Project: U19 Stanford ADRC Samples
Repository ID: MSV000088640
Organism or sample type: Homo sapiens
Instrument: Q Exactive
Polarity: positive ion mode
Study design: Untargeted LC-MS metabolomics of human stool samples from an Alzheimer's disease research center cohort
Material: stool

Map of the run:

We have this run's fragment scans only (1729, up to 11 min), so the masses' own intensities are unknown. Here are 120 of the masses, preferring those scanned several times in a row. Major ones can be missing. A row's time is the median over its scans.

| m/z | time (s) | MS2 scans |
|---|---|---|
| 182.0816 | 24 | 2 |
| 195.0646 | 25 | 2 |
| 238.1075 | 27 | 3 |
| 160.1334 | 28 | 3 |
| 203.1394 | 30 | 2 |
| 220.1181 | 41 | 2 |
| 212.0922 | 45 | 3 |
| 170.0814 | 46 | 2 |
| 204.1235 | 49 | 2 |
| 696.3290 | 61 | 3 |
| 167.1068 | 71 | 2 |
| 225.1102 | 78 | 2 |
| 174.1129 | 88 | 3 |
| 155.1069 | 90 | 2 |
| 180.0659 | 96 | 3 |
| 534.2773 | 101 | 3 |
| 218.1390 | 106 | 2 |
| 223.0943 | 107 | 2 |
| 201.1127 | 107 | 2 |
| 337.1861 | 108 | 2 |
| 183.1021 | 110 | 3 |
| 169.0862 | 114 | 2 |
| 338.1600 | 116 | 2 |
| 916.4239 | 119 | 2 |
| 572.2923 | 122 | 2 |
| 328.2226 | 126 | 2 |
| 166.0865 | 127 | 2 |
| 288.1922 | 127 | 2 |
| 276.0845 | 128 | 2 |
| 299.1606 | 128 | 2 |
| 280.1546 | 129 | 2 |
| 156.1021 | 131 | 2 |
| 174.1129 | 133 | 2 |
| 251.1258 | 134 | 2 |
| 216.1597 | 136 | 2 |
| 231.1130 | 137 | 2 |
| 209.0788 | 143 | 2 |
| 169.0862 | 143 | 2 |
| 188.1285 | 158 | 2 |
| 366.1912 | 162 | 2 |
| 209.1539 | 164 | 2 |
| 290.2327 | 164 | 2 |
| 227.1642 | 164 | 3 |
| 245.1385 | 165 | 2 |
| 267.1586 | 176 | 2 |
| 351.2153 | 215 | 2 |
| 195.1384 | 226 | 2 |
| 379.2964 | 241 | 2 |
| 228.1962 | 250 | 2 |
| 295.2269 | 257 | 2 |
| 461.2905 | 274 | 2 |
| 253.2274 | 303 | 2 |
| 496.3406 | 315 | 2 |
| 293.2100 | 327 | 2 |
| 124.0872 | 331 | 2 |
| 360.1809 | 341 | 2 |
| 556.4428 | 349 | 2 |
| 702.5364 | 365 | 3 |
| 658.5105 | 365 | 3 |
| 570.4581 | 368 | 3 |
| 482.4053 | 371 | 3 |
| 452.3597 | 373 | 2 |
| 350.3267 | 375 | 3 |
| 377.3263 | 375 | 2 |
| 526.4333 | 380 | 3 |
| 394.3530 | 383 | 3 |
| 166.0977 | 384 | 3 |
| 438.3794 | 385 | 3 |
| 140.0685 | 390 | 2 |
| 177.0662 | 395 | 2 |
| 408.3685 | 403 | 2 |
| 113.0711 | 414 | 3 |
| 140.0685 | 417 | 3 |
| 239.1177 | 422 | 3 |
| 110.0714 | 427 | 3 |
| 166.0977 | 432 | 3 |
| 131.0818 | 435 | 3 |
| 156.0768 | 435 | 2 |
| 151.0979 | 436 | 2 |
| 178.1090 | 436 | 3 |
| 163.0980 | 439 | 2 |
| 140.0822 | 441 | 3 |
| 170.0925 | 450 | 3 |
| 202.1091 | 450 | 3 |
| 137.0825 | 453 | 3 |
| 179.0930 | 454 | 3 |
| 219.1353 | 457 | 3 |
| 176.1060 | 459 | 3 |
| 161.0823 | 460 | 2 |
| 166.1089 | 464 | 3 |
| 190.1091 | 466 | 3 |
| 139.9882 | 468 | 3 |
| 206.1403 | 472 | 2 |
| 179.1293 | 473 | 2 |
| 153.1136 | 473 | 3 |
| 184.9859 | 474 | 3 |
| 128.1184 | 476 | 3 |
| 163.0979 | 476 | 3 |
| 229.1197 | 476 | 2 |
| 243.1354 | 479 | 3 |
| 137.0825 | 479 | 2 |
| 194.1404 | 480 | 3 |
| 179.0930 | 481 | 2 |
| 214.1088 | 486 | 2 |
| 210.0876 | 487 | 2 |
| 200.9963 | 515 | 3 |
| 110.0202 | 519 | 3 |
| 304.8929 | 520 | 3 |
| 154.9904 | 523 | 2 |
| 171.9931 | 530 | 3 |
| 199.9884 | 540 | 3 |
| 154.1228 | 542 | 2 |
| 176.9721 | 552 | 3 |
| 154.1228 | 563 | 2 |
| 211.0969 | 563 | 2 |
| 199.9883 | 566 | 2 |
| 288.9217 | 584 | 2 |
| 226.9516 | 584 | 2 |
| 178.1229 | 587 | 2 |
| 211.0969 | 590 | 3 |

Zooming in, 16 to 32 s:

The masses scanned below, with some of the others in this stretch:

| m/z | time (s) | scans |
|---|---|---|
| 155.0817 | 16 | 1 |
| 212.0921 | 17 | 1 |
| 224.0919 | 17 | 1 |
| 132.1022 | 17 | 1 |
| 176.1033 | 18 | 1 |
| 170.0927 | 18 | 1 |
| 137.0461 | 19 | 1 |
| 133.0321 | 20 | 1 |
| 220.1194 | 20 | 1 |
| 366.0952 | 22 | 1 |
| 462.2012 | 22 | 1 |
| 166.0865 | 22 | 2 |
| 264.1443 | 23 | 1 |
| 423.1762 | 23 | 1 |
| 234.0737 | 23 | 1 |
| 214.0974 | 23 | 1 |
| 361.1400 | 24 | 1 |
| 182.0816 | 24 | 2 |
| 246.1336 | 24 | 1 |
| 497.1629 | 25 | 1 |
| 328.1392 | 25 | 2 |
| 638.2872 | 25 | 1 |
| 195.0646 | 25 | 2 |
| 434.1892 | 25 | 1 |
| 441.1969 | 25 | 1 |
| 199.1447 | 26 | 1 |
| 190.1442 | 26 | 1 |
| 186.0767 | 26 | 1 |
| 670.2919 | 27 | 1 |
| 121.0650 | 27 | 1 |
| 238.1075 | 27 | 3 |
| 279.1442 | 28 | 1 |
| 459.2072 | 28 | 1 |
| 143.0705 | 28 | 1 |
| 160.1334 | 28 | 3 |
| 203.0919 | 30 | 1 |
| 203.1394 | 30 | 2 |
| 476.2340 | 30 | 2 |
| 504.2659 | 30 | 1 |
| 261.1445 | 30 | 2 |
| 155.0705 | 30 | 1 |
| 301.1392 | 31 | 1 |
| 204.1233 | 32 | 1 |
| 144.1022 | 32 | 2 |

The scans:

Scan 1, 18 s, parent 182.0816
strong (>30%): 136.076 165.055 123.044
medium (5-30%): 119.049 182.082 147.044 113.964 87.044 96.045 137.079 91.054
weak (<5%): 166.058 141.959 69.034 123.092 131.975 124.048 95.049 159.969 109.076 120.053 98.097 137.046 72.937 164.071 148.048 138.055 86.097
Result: Level 2: Tyrosine | C9H11NO3 | [M+H]+ | c1(CC(N)C(=O)O)ccc(O)cc1.
Peaks:
  91.054: C7H7+
  95.049: C6H7O+
  119.049: C8H7O+
  123.044: C7H7O2+
  136.076: C8H10NO+
  147.044: C9H7O2+
  165.055: C9H9O3+
  182.082: precursor

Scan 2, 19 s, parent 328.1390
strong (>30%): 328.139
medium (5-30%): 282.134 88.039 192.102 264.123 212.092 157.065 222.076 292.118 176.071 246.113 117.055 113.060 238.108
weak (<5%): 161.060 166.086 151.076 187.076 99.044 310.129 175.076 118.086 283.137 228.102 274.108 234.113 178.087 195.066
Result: Ion C15H22NO7+, likely [M+H]+ of C15H21NO7; structure open. (p = 0.98).
Peaks:
  88.039: C3H6NO2+
  99.044: C5H7O2+
  113.060: C6H9O2+
  117.055: C5H9O3+
  118.086: C5H12NO2+
  151.076: C9H11O2+
  157.065: C11H9O+
  161.060: C10H9O2+
  166.086: C9H12NO2+
  175.076: C11H11O2+
  176.071: C10H10NO2+
  178.087: C10H12NO2+
  187.076: C12H11O2+
  192.102: C11H14NO2+
  195.066: C10H11O4+
  212.092: C10H14NO4+
  222.076: C11H12NO4+
  228.102: C14H14NO2+
  234.113: C13H16NO3+
  238.108: C12H16NO4+
  246.113: C14H16NO3+
  264.123: C14H18NO4+
  274.108: C15H16NO4+
  282.134: C14H20NO5+
  292.118: C15H18NO5+
  310.129: C15H20NO6+
  328.139: precursor

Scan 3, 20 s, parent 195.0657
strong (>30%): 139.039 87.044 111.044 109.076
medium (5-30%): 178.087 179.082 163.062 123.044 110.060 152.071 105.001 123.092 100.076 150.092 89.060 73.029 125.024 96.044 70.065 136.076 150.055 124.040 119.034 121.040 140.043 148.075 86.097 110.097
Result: Tentative composition C10H11O4+. (p = 0.88).
Peaks:
  73.029: C3H5O2+
  87.044: C4H7O2+
  111.044: C6H7O2+
  119.034: C4H7O4+
  123.044: C7H7O2+
  125.024: C6H5O3+
  139.039: C7H7O3+

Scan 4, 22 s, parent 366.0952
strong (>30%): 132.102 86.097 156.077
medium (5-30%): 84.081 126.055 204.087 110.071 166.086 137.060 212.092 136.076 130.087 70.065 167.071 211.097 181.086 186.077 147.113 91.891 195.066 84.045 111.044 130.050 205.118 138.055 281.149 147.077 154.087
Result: Appears at about the same time as scan 2, and together they fit one molecule, C15H21NO7, as [M+H]+ there and [M+K]+ here. The ion is then C15H21KNO7+.
Peaks:
  70.065: C4H8N+
  84.045: C4H6NO+
  84.081: C5H10N+
  86.097: C5H12N+
  111.044: C6H7O2+
  126.055: C6H8NO2+
  130.050: C5H8NO3+
  130.087: C6H12NO2+
  132.102: C6H14NO2+
  136.076: C8H10NO+
  137.060: C8H9O2+
  138.055: C7H8NO2+
  154.087: C8H12NO2+
  166.086: C9H12NO2+
  167.071: C9H11O3+
  181.086: C10H13O3+
  186.077: C8H12NO4+
  195.066: C10H11O4+
  204.087: C8H14NO5+
  211.097: C11H15O4+
  212.092: C10H14NO4+

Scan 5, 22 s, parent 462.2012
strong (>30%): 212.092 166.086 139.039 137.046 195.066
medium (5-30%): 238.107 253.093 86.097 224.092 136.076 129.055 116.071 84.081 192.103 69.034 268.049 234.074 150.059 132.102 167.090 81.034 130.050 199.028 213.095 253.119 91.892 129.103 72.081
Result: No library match. No formula scored well. By mass alone: 139.039 C7H7O3+, 137.046 C5H5N4O+, 136.076 C8H10NO+, 132.102 C6H14NO2+, 130.050 C5H8NO3+, 129.103 C6H13N2O+, 129.055 C6H9O3+, 116.071 C5H10NO2+, 86.097 C5H12N+, 84.081 C5H10N+, 81.034 C5H5O+, 72.081 C4H10N+, 69.034 C4H5O+.

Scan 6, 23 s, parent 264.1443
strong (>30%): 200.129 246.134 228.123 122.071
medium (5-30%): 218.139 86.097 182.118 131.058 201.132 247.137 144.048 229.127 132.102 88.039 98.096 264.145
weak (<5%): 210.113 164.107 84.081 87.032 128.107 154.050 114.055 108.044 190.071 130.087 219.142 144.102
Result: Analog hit: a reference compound | CC(C)CC(NC(C=O)C(O)C(O)C(O)CO)C(=O)O | [M+H]+ | delta -30.0106 | -CH2O. (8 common, 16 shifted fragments) That gives C11H21NO6 ([M+H]+). The formula is firmer than the structure.
Peaks:
  86.097: C5H12N+
  88.039: C3H6NO2+
  98.096: C6H12N+
  114.055: C5H8NO2+
  128.107: C7H14NO+
  132.102: C6H14NO2+
  144.102: C7H14NO2+
  164.107: C10H14NO+
  182.118: C10H16NO2+
  190.071: C7H12NO5+
  200.129: C10H18NO3+
  210.113: C11H16NO3+
  218.139: C10H20NO4+
  228.123: C11H18NO4+
  246.134: C11H20NO5+
  264.145: precursor

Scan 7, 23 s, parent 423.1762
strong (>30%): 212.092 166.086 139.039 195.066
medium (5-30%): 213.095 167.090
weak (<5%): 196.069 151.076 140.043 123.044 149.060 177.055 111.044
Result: Tentative composition C20H27N2O8+. (p = 0.70).
Peaks:
  139.039: C7H7O3+
  166.086: C9H12NO2+
  195.066: C10H11O4+
  212.092: C10H14NO4+

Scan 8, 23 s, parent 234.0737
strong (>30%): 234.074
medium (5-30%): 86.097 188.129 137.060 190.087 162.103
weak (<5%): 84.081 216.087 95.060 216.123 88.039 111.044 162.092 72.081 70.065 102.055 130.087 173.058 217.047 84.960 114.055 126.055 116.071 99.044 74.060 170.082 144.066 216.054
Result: Tentative composition C10H13NNaO4+.

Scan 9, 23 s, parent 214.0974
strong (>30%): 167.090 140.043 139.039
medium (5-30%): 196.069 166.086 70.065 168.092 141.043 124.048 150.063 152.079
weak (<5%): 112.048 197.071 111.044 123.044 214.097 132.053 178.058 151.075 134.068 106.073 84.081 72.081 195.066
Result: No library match. No formula scored well.

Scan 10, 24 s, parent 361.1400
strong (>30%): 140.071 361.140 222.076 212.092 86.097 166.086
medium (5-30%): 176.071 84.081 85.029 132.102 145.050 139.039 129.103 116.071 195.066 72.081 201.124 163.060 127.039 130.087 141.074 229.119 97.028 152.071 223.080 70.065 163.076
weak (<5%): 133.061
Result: Tentative composition C18H21N2O6+. The call may need more than this one scan. (p = 0.66).
Peaks:
  70.065: C4H8N+
  72.081: C4H10N+
  84.081: C5H10N+
  85.029: C4H5O2+
  86.097: C5H12N+
  97.028: C5H5O2+
  116.071: C5H10NO2+
  127.039: C6H7O3+
  129.103: C6H13N2O+
  130.087: C6H12NO2+
  132.102: C6H14NO2+
  133.061: C4H9N2O3+
  139.039: C7H7O3+
  140.071: C7H10NO2+
  145.050: C6H9O4+
  152.071: C8H10NO2+
  163.060: C6H11O5+
  163.076: C10H11O2+
  166.086: C9H12NO2+
  176.071: C10H10NO2+
  195.066: C10H11O4+
  212.092: C10H14NO4+
  222.076: C11H12NO4+
  229.119: C10H17N2O4+
  361.140: precursor

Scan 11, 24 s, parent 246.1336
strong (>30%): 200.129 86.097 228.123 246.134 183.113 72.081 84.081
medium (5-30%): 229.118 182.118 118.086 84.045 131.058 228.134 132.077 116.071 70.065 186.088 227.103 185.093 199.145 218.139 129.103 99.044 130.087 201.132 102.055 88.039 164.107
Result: Appears at about the same time as scan 6, and together they fit one molecule, C11H21NO6, as [M+H]+ there and [M+H-H2O]+ here. So this ion is probably C11H20NO5+.
Peaks:
  70.065: C4H8N+
  72.081: C4H10N+
  84.045: C4H6NO+
  84.081: C5H10N+
  86.097: C5H12N+
  88.039: C3H6NO2+
  99.044: C5H7O2+
  102.055: C4H8NO2+
  116.071: C5H10NO2+
  118.086: C5H12NO2+
  130.087: C6H12NO2+
  164.107: C10H14NO+
  182.118: C10H16NO2+
  200.129: C10H18NO3+
  218.139: C10H20NO4+
  228.123: C11H18NO4+
  246.134: precursor

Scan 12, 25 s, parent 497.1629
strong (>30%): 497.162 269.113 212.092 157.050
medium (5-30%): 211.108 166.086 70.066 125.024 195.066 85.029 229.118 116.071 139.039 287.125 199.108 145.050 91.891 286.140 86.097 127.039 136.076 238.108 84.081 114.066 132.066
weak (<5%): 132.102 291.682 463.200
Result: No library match. Ranked ion formulas (unconfirmed): C18H29N2O14+ 0.37. By mass alone: 157.050 C7H9O4+, 145.050 C6H9O4+, 139.039 C7H7O3+, 136.076 C8H10NO+, 132.102 C6H14NO2+, 132.066 C5H10NO3+, 127.039 C6H7O3+, 125.024 C6H5O3+, 116.071 C5H10NO2+, 114.066 C4H8N3O+, 86.097 C5H12N+, 85.029 C4H5O2+, 84.081 C5H10N+, 70.066 C4H8N+.

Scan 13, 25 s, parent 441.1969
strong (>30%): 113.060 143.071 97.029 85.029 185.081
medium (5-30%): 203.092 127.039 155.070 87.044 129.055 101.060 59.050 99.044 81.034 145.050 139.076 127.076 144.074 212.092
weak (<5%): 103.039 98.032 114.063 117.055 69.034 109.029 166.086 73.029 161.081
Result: Ion formula C18H33O12+; adduct and structure open. (p = 0.92).
Peaks:
  59.050: C3H7O+
  69.034: C4H5O+
  81.034: C5H5O+
  85.029: C4H5O2+
  87.044: C4H7O2+
  97.029: C5H5O2+
  99.044: C5H7O2+
  101.060: C5H9O2+
  103.039: C4H7O3+
  109.029: C6H5O2+
  113.060: C6H9O2+
  117.055: C5H9O3+
  127.039: C6H7O3+
  127.076: C7H11O2+
  129.055: C6H9O3+
  139.076: C8H11O2+
  143.071: C7H11O3+
  145.050: C6H9O4+
  155.070: C8H11O3+
  185.081: C9H13O4+
  203.092: C9H15O5+

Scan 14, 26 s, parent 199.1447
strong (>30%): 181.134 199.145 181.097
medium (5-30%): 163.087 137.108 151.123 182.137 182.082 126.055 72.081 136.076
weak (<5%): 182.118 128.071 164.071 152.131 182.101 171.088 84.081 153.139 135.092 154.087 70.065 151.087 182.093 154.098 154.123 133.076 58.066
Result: Ion C10H19N2O2+, likely [M+H]+ of C10H18N2O2; structure open. (p = 0.73).
Peaks:
  72.081: C4H10N+
  126.055: C6H8NO2+
  128.071: C6H10NO2+
  136.076: C8H10NO+
  137.108: C8H13N2+
  151.123: C9H15N2+
  181.134: C10H17N2O+
  182.118: C10H16NO2+
  199.145: precursor

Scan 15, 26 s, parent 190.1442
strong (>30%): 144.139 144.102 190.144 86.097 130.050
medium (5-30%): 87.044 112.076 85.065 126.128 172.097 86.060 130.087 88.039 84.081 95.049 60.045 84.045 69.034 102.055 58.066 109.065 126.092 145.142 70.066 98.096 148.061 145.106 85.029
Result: Ion C9H20NO3+, likely [M+H]+ of C9H19NO3; structure open. (p = 0.96).
Ranked candidates for C9H19NO3 [M+H]+:
  0.10 CCC(C)C(NC(C)CO)C(=O)O
  0.90 none of these
Peaks:
  58.066: C3H8N+
  60.045: C2H6NO+
  69.034: C4H5O+
  70.066: C4H8N+
  84.045: C4H6NO+
  84.081: C5H10N+
  85.029: C4H5O2+
  85.065: C5H9O+
  86.060: C4H8NO+
  86.097: C5H12N+
  87.044: C4H7O2+
  88.039: C3H6NO2+
  95.049: C6H7O+
  98.096: C6H12N+
  102.055: C4H8NO2+
  109.065: C7H9O+
  112.076: C6H10NO+
  126.092: C7H12NO+
  126.128: C8H16N+
  130.087: C6H12NO2+
  144.102: C7H14NO2+
  144.139: C8H18NO+
  190.144: precursor

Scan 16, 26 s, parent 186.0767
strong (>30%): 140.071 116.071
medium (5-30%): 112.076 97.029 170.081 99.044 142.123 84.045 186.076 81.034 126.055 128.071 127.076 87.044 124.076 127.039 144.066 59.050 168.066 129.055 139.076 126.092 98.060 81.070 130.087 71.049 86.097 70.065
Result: Ion C8H12NO4+, likely [M+H]+ of C8H11NO4; structure open. (p = 0.87).
Ranked candidates for C8H11NO4 [M+H]+:
  0.21 1-(2-oxopropanoyl)pyrrolidine-2-carboxylic acid, CC(=O)C(=O)N1CCCC1C(=O)O
  0.79 none of these
Peaks:
  59.050: C3H7O+
  70.065: C4H8N+
  71.049: C4H7O+
  81.034: C5H5O+
  81.070: C6H9+
  84.045: C4H6NO+
  86.097: C5H12N+
  87.044: C4H7O2+
  97.029: C5H5O2+
  98.060: C5H8NO+
  99.044: C5H7O2+
  112.076: C6H10NO+
  116.071: C5H10NO2+
  124.076: C7H10NO+
  126.055: C6H8NO2+
  127.039: C6H7O3+
  127.076: C7H11O2+
  128.071: C6H10NO2+
  129.055: C6H9O3+
  130.087: C6H12NO2+
  140.071: C7H10NO2+
  144.066: C6H10NO3+
  168.066: C8H10NO3+
  186.076: precursor

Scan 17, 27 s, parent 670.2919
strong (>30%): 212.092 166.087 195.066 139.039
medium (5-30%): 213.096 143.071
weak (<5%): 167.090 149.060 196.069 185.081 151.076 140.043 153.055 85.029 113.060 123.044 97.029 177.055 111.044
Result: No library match. No formula scored well. By mass alone: 143.071 C7H11O3+, 139.039 C7H7O3+.

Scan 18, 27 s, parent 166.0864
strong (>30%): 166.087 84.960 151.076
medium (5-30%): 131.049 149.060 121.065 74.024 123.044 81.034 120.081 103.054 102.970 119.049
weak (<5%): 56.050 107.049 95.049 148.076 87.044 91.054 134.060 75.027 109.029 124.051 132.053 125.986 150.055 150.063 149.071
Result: Ion C9H12NO2+, likely [M+H]+ of C9H11NO2; structure open. (p = 0.73).
Peaks:
  56.050: C3H6N+
  74.024: C2H4NO2+
  81.034: C5H5O+
  87.044: C4H7O2+
  91.054: C7H7+
  95.049: C6H7O+
  103.054: C8H7+
  107.049: C7H7O+
  109.029: C6H5O2+
  119.049: C8H7O+
  120.081: C8H10N+
  121.065: C8H9O+
  123.044: C7H7O2+
  131.049: C9H7O+
  134.060: C8H8NO+
  148.076: C9H10NO+
  149.060: C9H9O2+
  150.055: C8H8NO2+
  166.087: precursor

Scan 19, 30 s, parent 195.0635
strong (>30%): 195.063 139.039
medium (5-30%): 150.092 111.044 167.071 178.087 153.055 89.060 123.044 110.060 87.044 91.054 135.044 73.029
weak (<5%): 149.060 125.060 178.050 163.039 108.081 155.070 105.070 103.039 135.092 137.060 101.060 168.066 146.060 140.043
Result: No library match. No formula scored well. By mass alone: 155.070 C8H11O3+, 153.055 C8H9O3+, 139.039 C7H7O3+, 125.060 C7H9O2+, 123.044 C7H7O2+, 111.044 C6H7O2+, 103.039 C4H7O3+, 101.060 C5H9O2+, 91.054 C7H7+, 89.060 C4H9O2+, 87.044 C4H7O2+, 73.029 C3H5O2+.

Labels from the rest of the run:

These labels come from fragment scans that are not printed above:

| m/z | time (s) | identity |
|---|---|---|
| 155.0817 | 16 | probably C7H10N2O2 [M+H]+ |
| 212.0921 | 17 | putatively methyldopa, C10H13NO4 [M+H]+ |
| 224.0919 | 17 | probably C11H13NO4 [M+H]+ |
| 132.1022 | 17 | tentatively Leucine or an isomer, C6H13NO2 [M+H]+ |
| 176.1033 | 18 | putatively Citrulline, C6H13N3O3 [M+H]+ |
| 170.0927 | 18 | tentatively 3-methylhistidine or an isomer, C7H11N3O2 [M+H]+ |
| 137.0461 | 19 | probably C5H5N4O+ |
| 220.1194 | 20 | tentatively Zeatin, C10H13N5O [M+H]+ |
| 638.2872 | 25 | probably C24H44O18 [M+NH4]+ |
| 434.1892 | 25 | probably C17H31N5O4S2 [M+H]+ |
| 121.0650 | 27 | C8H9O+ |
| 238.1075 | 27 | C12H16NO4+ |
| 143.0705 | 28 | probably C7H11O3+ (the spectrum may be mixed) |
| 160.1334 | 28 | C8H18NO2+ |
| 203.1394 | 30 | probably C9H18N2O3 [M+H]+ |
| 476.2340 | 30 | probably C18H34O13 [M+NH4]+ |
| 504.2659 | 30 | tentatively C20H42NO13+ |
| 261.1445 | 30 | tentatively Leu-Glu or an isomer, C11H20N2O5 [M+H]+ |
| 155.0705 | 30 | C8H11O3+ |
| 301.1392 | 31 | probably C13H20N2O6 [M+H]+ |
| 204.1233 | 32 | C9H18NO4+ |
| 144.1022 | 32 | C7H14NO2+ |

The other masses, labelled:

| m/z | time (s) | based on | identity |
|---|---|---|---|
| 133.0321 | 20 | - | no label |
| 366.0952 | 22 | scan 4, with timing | probably [M+K]+ of the molecule that gives 328.1392 (C15H21NO7) |
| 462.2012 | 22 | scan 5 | no label |
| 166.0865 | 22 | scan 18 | probably C9H11NO2 [M+H]+ |
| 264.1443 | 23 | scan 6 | probably C11H21NO6 [M+H]+ |
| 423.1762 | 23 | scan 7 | tentatively C20H27N2O8+ |
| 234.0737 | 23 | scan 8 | tentatively C10H13NNaO4+ |
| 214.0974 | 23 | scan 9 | no label |
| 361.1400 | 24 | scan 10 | tentatively C18H21N2O6+ |
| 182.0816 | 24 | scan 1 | putatively Tyrosine, C9H11NO3 [M+H]+ |
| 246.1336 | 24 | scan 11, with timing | probably [M+H-H2O]+ of the molecule that gives 264.1443 (C11H21NO6) |
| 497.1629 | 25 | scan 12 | no label |
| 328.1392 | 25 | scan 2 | probably C15H21NO7 [M+H]+ |
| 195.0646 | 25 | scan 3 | tentatively C10H11O4+ |
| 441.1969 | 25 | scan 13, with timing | probably [M+H-H2O]+ of the molecule that gives 476.2340 (C18H34O13) |
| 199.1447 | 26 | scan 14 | probably C10H18N2O2 [M+H]+ |
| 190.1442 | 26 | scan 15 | probably C9H19NO3 [M+H]+ |
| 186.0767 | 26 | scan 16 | probably C8H11NO4 [M+H]+ |
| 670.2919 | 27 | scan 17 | no label |
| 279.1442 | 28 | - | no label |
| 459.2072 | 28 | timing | probably [M+H]+ of the molecule that gives 476.2340 (C18H34O13) |
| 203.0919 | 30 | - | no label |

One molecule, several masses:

- At 23 s, 2 masses probably come from one molecule, C11H21NO6: 264.1443 [M+H]+ and 246.1336 [M+H-H2O]+.
- At 25 s, 2 masses probably come from one molecule, C15H21NO7: 328.1392 [M+H]+ and 366.0952 [M+K]+.
- At 30 s, 3 masses probably come from one molecule, C18H34O13: 476.2340 [M+NH4]+, 459.2072 [M+H]+ and 441.1969 [M+H-H2O]+.